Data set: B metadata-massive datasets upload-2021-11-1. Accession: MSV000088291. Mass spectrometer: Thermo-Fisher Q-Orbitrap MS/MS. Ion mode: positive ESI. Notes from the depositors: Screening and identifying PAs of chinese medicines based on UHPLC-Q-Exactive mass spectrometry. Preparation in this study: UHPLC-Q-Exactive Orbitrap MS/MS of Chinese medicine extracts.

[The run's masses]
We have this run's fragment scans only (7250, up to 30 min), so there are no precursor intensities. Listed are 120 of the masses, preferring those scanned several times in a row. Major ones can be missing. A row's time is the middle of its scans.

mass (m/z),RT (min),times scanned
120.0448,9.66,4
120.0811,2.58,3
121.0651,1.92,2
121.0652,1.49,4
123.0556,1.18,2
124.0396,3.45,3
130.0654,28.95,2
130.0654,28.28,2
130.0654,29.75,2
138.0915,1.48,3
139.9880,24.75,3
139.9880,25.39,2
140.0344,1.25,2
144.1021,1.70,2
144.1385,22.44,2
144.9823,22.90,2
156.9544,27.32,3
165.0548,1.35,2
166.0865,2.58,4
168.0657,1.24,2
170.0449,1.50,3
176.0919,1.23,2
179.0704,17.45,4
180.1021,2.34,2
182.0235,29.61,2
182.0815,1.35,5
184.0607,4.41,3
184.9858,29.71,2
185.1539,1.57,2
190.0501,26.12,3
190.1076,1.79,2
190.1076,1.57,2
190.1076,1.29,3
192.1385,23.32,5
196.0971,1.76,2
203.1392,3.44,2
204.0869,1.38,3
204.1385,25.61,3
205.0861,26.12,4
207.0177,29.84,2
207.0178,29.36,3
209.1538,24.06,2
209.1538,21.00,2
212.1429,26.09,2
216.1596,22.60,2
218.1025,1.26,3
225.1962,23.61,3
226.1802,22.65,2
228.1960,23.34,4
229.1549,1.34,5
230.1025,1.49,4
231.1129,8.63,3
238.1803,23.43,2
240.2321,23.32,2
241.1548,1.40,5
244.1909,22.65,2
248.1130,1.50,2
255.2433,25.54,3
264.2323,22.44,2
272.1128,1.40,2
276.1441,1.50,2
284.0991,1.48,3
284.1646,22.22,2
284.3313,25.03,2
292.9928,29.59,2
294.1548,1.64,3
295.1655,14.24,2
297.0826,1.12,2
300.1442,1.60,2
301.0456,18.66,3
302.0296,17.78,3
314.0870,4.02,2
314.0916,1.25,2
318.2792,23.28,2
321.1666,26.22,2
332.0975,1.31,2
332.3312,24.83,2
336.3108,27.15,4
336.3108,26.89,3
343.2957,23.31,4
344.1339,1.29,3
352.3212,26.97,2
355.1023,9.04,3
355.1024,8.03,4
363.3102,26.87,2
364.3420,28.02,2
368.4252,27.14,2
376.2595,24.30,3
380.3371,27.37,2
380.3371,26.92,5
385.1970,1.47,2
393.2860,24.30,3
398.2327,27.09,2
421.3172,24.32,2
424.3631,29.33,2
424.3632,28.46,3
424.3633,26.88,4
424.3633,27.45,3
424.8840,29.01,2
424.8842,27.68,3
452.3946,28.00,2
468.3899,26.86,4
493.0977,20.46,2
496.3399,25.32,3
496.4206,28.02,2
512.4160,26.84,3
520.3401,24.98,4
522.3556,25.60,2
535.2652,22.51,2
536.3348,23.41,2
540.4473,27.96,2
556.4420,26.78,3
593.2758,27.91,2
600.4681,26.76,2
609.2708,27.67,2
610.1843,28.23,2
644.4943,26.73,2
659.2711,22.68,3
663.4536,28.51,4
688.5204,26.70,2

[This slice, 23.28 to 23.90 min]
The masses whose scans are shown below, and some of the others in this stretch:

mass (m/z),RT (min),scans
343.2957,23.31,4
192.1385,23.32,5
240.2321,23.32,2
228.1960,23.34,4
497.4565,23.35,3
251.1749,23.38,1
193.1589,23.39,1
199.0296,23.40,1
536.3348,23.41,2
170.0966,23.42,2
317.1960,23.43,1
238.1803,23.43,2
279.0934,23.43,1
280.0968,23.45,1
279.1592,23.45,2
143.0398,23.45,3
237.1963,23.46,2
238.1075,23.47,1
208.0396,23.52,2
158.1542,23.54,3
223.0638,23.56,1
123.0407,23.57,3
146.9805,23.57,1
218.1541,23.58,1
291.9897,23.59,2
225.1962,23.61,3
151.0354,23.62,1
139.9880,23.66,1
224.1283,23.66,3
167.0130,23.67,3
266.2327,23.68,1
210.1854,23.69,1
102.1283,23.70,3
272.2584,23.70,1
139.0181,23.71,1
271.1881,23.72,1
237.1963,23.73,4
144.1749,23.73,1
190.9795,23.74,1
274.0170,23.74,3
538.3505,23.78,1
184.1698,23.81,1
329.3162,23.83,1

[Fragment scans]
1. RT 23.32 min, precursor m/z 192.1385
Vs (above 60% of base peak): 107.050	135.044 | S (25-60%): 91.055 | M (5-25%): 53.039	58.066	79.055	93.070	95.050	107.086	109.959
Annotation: Ion formula C12H18NO+; adduct and structure open. Estimated probability 0.98.
Assigned peaks: 53.039 C4H5+; 58.066 C3H8N+; 79.055 C6H7+; 91.055 C7H7+; 93.070 C7H9+; 95.050 C6H7O+; 107.050 C7H7O+; 107.086 C8H11+

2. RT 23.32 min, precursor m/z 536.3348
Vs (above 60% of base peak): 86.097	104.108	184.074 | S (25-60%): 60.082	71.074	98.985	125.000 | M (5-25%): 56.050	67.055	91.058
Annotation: Likely formula C26H50NO8P ([M+H]+, ion C26H51NO8P+). Estimated probability 0.78. Class: Glycerophospholipids.
Assigned peaks: 56.050 C3H6N+; 60.082 C3H10N+; 67.055 C5H7+; 86.097 C5H12N+; 98.985 H4O4P+; 104.108 C5H14NO+; 125.000 C2H6O4P+; 184.074 C5H15NO4P+

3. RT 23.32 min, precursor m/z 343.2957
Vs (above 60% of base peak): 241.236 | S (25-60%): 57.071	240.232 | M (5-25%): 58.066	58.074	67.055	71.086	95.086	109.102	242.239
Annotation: Ion formula C19H39N2O3+; adduct and structure open. Some main peaks are unassigned, so the spectrum may be mixed.

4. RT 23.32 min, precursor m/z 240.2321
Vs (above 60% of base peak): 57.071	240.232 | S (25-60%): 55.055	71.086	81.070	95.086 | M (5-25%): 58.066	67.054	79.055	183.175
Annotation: Ion formula C15H30NO+; adduct and structure open. Estimated probability 1.00.
Assigned peaks: 55.055 C4H7+; 57.071 C4H9+; 58.066 C3H8N+; 67.054 C5H7+; 71.086 C5H11+; 79.055 C6H7+; 81.070 C6H9+; 95.086 C7H11+; 183.175 C12H23O+; 240.232 C15H30NO+ precursor

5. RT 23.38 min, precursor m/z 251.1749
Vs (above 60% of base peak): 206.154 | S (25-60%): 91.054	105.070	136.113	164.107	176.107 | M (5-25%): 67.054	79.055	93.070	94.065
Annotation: Precursor loses CH3NO to 206.154. Ranked ion formulas (unconfirmed): C14H23N2O2+ 0.70. If right, neutral C14H22N2O2, [M+H]+. If C14H23N2O2+: fragments: 206.154 C13H20NO+, 176.107 C11H14NO+, 164.107 C10H14NO+, 136.113 C9H14N+, 105.070 C8H9+, 94.065 C6H8N+, 93.070 C7H9+, 91.054 C7H7+, 79.055 C6H7+, 67.054 C5H7+.

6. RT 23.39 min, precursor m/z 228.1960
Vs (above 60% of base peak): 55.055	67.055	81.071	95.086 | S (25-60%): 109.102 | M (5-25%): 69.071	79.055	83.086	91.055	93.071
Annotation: Ion formula C13H26NO2+; adduct and structure open. Estimated probability 1.00.
Assigned peaks: 55.055 C4H7+; 67.055 C5H7+; 69.071 C5H9+; 79.055 C6H7+; 81.071 C6H9+; 83.086 C6H11+; 91.055 C7H7+; 93.071 C7H9+; 95.086 C7H11+; 109.102 C8H13+

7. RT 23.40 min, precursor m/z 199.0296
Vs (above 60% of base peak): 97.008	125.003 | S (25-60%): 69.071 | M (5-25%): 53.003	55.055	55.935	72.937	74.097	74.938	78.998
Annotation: Unassigned.

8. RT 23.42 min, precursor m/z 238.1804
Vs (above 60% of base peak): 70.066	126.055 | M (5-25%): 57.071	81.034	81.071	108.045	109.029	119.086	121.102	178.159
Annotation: Likely formula C14H23NO2 ([M+H]+, ion C14H24NO2+). Estimated probability 0.95.
Assigned peaks: 57.071 C4H9+; 70.066 C4H8N+; 81.034 C5H5O+; 81.071 C6H9+; 108.045 C6H6NO+; 109.029 C6H5O2+; 119.086 C9H11+; 121.102 C9H13+; 126.055 C6H8NO2+; 178.159 C12H20N+

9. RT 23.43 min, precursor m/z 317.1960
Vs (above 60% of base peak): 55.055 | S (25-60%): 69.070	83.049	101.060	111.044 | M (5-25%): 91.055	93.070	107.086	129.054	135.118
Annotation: Likely formula C16H28O6 ([M+H]+, ion C16H29O6+). Estimated probability 0.95. Class: Fatty Acyls.
Candidates for C16H28O6 [M+H]+, with the chance of each: O=C(O)CCCCCCCCCOC(=O)CCCCC(=O)O (in silico): 0.13; 2-hydroxy-2-(5-hydroxynonan-5-yl)-1,3-dioxonane-4,9-dione, CCCCC(O)(CCCC)C1(O)OC(=O)CCCCC(=O)O1: 0.04; not listed: 0.83
Assigned peaks: 55.055 C4H7+; 69.070 C5H9+; 83.049 C5H7O+; 91.055 C7H7+; 93.070 C7H9+; 101.060 C5H9O2+; 107.086 C8H11+; 111.044 C6H7O2+; 129.054 C6H9O3+

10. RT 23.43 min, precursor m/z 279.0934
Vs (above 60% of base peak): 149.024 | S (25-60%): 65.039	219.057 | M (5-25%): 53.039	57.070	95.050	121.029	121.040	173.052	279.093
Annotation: Ion formula C18H16OP+; adduct and structure open. Some main peaks are unassigned, so the spectrum may be mixed.

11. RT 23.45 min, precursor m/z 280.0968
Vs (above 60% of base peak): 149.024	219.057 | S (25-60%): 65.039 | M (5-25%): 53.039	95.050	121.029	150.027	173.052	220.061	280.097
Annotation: Best ion formula, uncertain: C18H16OP+. The selected precursor is its M+1 isotope peak.

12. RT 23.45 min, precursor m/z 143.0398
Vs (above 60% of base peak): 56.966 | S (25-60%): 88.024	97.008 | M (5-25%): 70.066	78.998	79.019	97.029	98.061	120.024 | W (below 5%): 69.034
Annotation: By mass alone: 98.061 C5H8NO+.

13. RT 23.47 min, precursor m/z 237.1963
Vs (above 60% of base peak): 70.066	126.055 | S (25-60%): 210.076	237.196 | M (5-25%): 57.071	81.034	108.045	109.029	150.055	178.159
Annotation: Best ion formula, uncertain: C14H25N2O+. Estimated probability 0.81.
Assigned peaks: 57.071 C4H9+; 70.066 C4H8N+; 81.034 C5H5O+; 108.045 C6H6NO+; 178.159 C12H20N+; 237.196 C14H25N2O+ precursor

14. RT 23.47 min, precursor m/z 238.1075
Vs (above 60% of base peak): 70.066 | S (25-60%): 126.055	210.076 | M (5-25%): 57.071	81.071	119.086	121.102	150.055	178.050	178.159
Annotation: Ion formula C12H16NO4+; adduct and structure open. Estimated probability 0.97.
Assigned peaks: 57.071 C4H9+; 70.066 C4H8N+; 81.071 C6H9+; 119.086 C9H11+; 121.102 C9H13+; 126.055 C6H8NO2+; 150.055 C8H8NO2+; 178.050 C9H8NO3+; 210.076 C10H12NO4+

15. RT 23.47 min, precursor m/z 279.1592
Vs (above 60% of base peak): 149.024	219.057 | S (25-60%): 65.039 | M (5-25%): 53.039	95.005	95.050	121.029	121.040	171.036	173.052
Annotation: Likely formula C16H22O4 ([M+H]+, ion C16H23O4+). Estimated probability 0.97. Class: Benzene and substituted derivatives.
Assigned peaks: 53.039 C4H5+; 65.039 C5H5+; 95.050 C6H7O+; 121.029 C7H5O2+; 149.024 C8H5O3+

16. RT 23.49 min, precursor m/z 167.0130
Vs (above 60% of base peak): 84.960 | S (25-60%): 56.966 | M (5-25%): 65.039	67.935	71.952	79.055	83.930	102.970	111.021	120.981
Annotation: Probably not a sample metabolite as such: calcium adduct ion, CaC5H7N2O2+. Estimated probability 0.75.

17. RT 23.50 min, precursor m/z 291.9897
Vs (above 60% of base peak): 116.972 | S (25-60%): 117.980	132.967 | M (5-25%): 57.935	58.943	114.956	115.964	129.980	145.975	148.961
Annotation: Reads as inorganic or metal-containing ion. Estimated probability 0.80.

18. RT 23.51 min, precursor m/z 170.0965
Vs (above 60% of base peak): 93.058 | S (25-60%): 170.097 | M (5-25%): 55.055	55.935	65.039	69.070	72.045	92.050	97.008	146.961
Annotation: Ion formula C12H12N+; adduct and structure open. Estimated probability 1.00.
Assigned peaks: 55.055 C4H7+; 65.039 C5H5+; 92.050 C6H6N+; 93.058 C6H7N+•; 170.097 C12H12N+ precursor

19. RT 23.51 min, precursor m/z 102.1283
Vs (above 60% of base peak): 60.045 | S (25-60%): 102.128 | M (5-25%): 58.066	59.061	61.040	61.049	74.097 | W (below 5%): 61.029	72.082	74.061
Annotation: Ion formula C6H16N+; adduct and structure open. Some main peaks are unassigned, so the spectrum may be mixed.

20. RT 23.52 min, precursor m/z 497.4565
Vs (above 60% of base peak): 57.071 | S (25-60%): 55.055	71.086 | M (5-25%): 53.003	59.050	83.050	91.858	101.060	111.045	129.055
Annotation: Best ion formula, uncertain: C31H61O4+. Estimated probability 0.81.
Assigned peaks: 53.003 C3HO+; 55.055 C4H7+; 57.071 C4H9+; 59.050 C3H7O+; 71.086 C5H11+; 83.050 C5H7O+; 101.060 C5H9O2+; 111.045 C6H7O2+; 129.055 C6H9O3+

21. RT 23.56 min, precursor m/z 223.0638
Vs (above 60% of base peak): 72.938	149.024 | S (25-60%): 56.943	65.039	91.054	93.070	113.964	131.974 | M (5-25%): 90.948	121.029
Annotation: Probably not a sample metabolite as such: iron adduct ion, FeC8H15N4+. Estimated probability 0.82.

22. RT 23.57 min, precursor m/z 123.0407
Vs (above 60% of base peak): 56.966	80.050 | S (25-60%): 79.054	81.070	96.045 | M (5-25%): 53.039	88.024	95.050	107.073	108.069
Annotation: By mass alone: 53.039 C4H5+.

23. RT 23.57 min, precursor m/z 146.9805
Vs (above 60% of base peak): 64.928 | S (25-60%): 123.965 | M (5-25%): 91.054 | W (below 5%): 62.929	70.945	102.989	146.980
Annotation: Reads as inorganic or metal-containing ion. Estimated probability 0.80.

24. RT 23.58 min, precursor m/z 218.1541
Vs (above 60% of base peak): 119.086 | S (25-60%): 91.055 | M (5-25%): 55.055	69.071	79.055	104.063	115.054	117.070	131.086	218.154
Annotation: Ion formula C14H20NO+; adduct and structure open. Estimated probability 0.99.
Assigned peaks: 55.055 C4H7+; 69.071 C5H9+; 79.055 C6H7+; 91.055 C7H7+; 115.054 C9H7+; 117.070 C9H9+; 119.086 C9H11+; 131.086 C10H11+; 218.154 C14H20NO+ precursor

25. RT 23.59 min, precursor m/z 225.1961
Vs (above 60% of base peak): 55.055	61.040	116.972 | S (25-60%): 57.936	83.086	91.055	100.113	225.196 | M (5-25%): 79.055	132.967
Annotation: Tentatively Dicyclohexylurea, O=C(NC1CCCCC1)NC1CCCCC1 or a related isomer (C13H24N2O, [M+H]+). Estimated probability 0.69.
Candidates for C13H24N2O [M+H]+, with the chance of each: Dicyclohexylurea, O=C(NC1CCCCC1)NC1CCCCC1: 0.26; not listed: 0.74
Assigned peaks: 55.055 C4H7+; 79.055 C6H7+; 83.086 C6H11+; 91.055 C7H7+; 100.113 C6H14N+; 225.196 C13H25N2O+ precursor

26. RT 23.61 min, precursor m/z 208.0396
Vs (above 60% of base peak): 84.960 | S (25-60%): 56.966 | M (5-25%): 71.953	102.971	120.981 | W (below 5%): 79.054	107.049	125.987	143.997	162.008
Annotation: Reads as inorganic or metal-containing ion. Estimated probability 0.80.

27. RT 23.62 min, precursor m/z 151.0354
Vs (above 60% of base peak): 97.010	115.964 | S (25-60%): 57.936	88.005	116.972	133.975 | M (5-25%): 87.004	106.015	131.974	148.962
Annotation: Precursor loses CH3NO to 106.015.

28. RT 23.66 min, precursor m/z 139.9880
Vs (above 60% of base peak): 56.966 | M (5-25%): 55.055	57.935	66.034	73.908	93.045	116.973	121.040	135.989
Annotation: Unknown.

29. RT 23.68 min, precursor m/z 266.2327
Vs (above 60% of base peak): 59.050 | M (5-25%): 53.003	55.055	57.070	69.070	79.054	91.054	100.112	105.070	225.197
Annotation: By mass alone: 57.070 C4H9+, 55.055 C4H7+.

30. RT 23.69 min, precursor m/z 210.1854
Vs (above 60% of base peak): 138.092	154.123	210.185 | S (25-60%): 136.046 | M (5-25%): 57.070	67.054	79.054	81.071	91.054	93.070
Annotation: Likely formula C13H23NO ([M+H]+, ion C13H24NO+). Estimated probability 0.86.
Assigned peaks: 57.070 C4H9+; 67.054 C5H7+; 79.054 C6H7+; 81.071 C6H9+; 91.054 C7H7+; 93.070 C7H9+; 138.092 C8H12NO+; 154.123 C9H16NO+; 210.185 C13H24NO+ precursor

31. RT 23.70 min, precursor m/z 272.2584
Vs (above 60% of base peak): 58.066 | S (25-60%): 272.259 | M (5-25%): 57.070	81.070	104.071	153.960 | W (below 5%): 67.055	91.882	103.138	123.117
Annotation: Tentatively 2-(Dodecyldimethylammonio)acetate, CCCCCCCCCCCC[N+](C)(C)CC(=O)[O-] or a related isomer (C16H33NO2, [M+H]+). Estimated probability 0.64.
Assigned peaks: 57.070 C4H9+; 58.066 C3H8N+; 67.055 C5H7+; 81.070 C6H9+; 104.071 C4H10NO2+; 123.117 C9H15+; 272.259 C16H34NO2+ precursor

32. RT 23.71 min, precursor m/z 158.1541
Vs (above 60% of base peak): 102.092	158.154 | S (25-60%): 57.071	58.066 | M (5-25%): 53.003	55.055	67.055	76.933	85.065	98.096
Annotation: Likely formula C9H19NO ([M+H]+, ion C9H20NO+). Estimated probability 0.80.
Assigned peaks: 55.055 C4H7+; 57.071 C4H9+; 58.066 C3H8N+; 67.055 C5H7+; 85.065 C5H9O+; 98.096 C6H12N+; 102.092 C5H12NO+; 158.154 C9H20NO+ precursor

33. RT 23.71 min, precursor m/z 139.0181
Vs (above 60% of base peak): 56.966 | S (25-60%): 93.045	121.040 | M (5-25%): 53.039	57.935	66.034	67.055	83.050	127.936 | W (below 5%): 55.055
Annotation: By mass alone: 93.045 C5H5N2+, 66.034 C4H4N+.

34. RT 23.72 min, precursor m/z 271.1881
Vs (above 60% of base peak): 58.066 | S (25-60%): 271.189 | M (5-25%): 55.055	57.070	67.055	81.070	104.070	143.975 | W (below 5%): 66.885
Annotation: By mass alone: 67.055 C5H7+, 57.070 C4H9+, 55.055 C4H7+.

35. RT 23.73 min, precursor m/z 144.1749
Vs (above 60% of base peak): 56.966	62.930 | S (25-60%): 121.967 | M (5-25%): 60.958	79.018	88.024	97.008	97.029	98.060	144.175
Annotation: Best ion formula, uncertain: C9H22N+. The call may need more than this one scan. Some main peaks are unassigned, so the spectrum may be mixed.

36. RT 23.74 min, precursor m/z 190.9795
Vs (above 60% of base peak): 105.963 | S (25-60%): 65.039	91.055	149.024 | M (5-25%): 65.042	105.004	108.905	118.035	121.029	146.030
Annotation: No annotation.

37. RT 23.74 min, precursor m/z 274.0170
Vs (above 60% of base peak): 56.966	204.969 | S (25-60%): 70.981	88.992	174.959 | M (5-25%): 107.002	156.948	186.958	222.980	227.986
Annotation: Reads as inorganic or metal-containing ion. Estimated probability 0.80.

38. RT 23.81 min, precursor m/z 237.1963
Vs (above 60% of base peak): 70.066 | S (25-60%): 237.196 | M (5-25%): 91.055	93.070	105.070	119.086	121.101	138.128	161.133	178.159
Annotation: Likely formula C14H24N2O ([M+H]+, ion C14H25N2O+). Estimated probability 0.76.
Assigned peaks: 70.066 C4H8N+; 91.055 C7H7+; 93.070 C7H9+; 105.070 C8H9+; 119.086 C9H11+; 121.101 C9H13+; 138.128 C9H16N+; 161.133 C12H17+; 178.159 C12H20N+; 237.196 C14H25N2O+ precursor

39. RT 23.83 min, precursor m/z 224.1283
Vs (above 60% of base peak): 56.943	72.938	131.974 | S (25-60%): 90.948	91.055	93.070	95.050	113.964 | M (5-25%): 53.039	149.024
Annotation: Ion formula C12H18NO3+; adduct and structure open. Some main peaks are unassigned, so the spectrum may be mixed.

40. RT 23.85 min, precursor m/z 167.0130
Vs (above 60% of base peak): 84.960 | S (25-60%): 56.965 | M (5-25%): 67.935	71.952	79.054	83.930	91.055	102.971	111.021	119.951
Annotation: Probably not a sample metabolite as such: calcium adduct ion, CaC5H7N2O2+. Estimated probability 0.75.

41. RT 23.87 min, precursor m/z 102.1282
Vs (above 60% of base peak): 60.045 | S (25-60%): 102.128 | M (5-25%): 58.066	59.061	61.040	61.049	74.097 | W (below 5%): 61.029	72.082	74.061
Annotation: Ion formula C6H16N+; adduct and structure open. Some main peaks are unassigned, so the spectrum may be mixed.

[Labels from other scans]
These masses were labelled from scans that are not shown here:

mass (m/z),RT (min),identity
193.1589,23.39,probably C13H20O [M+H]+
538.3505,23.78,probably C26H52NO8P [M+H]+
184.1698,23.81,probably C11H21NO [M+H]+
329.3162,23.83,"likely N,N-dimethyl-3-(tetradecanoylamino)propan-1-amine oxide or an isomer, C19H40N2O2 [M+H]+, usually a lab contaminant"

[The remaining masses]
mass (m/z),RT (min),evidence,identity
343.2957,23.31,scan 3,probably C19H39N2O3+ (the spectrum may be mixed)
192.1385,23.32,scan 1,C12H18NO+
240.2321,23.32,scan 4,C15H30NO+
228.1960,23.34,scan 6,C13H26NO2+
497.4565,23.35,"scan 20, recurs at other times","tentatively C31H61O4+ (perhaps background, or a peak's tail)"
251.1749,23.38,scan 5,no label
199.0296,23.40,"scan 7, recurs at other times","no label (perhaps background, or a peak's tail)"
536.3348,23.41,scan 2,probably C26H50NO8P [M+H]+
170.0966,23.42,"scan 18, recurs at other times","C12H12N+ (perhaps background, or a peak's tail)"
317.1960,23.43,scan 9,probably C16H28O6 [M+H]+
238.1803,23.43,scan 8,probably C14H23NO2 [M+H]+
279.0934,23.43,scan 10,probably C18H16OP+ (the spectrum may be mixed)
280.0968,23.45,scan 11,perhaps an isotope peak of C18H16OP+
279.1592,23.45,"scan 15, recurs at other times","probably C16H22O4 [M+H]+ (perhaps background, or a peak's tail)"
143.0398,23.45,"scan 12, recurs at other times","no label (perhaps background, or a peak's tail)"
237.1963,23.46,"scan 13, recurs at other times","tentatively C14H25N2O+ (perhaps background, or a peak's tail)"
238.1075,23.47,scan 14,C12H16NO4+
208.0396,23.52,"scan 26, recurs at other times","probably an inorganic or metal-containing ion (perhaps background, or a peak's tail)"
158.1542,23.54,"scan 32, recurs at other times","probably C9H19NO [M+H]+ (perhaps background, or a peak's tail)"
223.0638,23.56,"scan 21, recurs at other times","probably an iron adduct ion (perhaps background, or a peak's tail)"
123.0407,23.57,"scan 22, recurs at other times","no label (perhaps background, or a peak's tail)"
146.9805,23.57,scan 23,probably an inorganic or metal-containing ion
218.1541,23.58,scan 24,C14H20NO+
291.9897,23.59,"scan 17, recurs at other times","probably an inorganic or metal-containing ion (perhaps background, or a peak's tail)"
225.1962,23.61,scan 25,"tentatively Dicyclohexylurea or an isomer, C13H24N2O [M+H]+, usually a lab contaminant"
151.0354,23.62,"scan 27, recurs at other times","no label (perhaps background, or a peak's tail)"
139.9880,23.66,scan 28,no label
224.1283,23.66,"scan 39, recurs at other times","probably C12H18NO3+ (the spectrum may be mixed) (perhaps background, or a peak's tail)"
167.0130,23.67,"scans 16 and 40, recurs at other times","probably a calcium adduct ion (perhaps background, or a peak's tail)"
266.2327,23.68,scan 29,no label
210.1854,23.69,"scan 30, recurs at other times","probably C13H23NO [M+H]+ (perhaps background, or a peak's tail)"
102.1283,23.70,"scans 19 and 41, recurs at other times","probably C6H16N+ (the spectrum may be mixed) (perhaps background, or a peak's tail)"
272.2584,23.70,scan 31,"tentatively 2-(Dodecyldimethylammonio)acetate or an isomer, C16H33NO2 [M+H]+, usually a lab contaminant"
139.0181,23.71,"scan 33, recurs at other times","no label (perhaps background, or a peak's tail)"
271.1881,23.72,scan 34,no label
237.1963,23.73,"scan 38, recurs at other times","probably C14H24N2O [M+H]+ (perhaps background, or a peak's tail)"
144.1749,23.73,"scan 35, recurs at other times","tentatively C9H22N+ (the spectrum may be mixed) (perhaps background, or a peak's tail)"
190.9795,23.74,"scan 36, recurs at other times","no label (perhaps background, or a peak's tail)"
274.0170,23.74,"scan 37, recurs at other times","probably an inorganic or metal-containing ion (perhaps background, or a peak's tail)"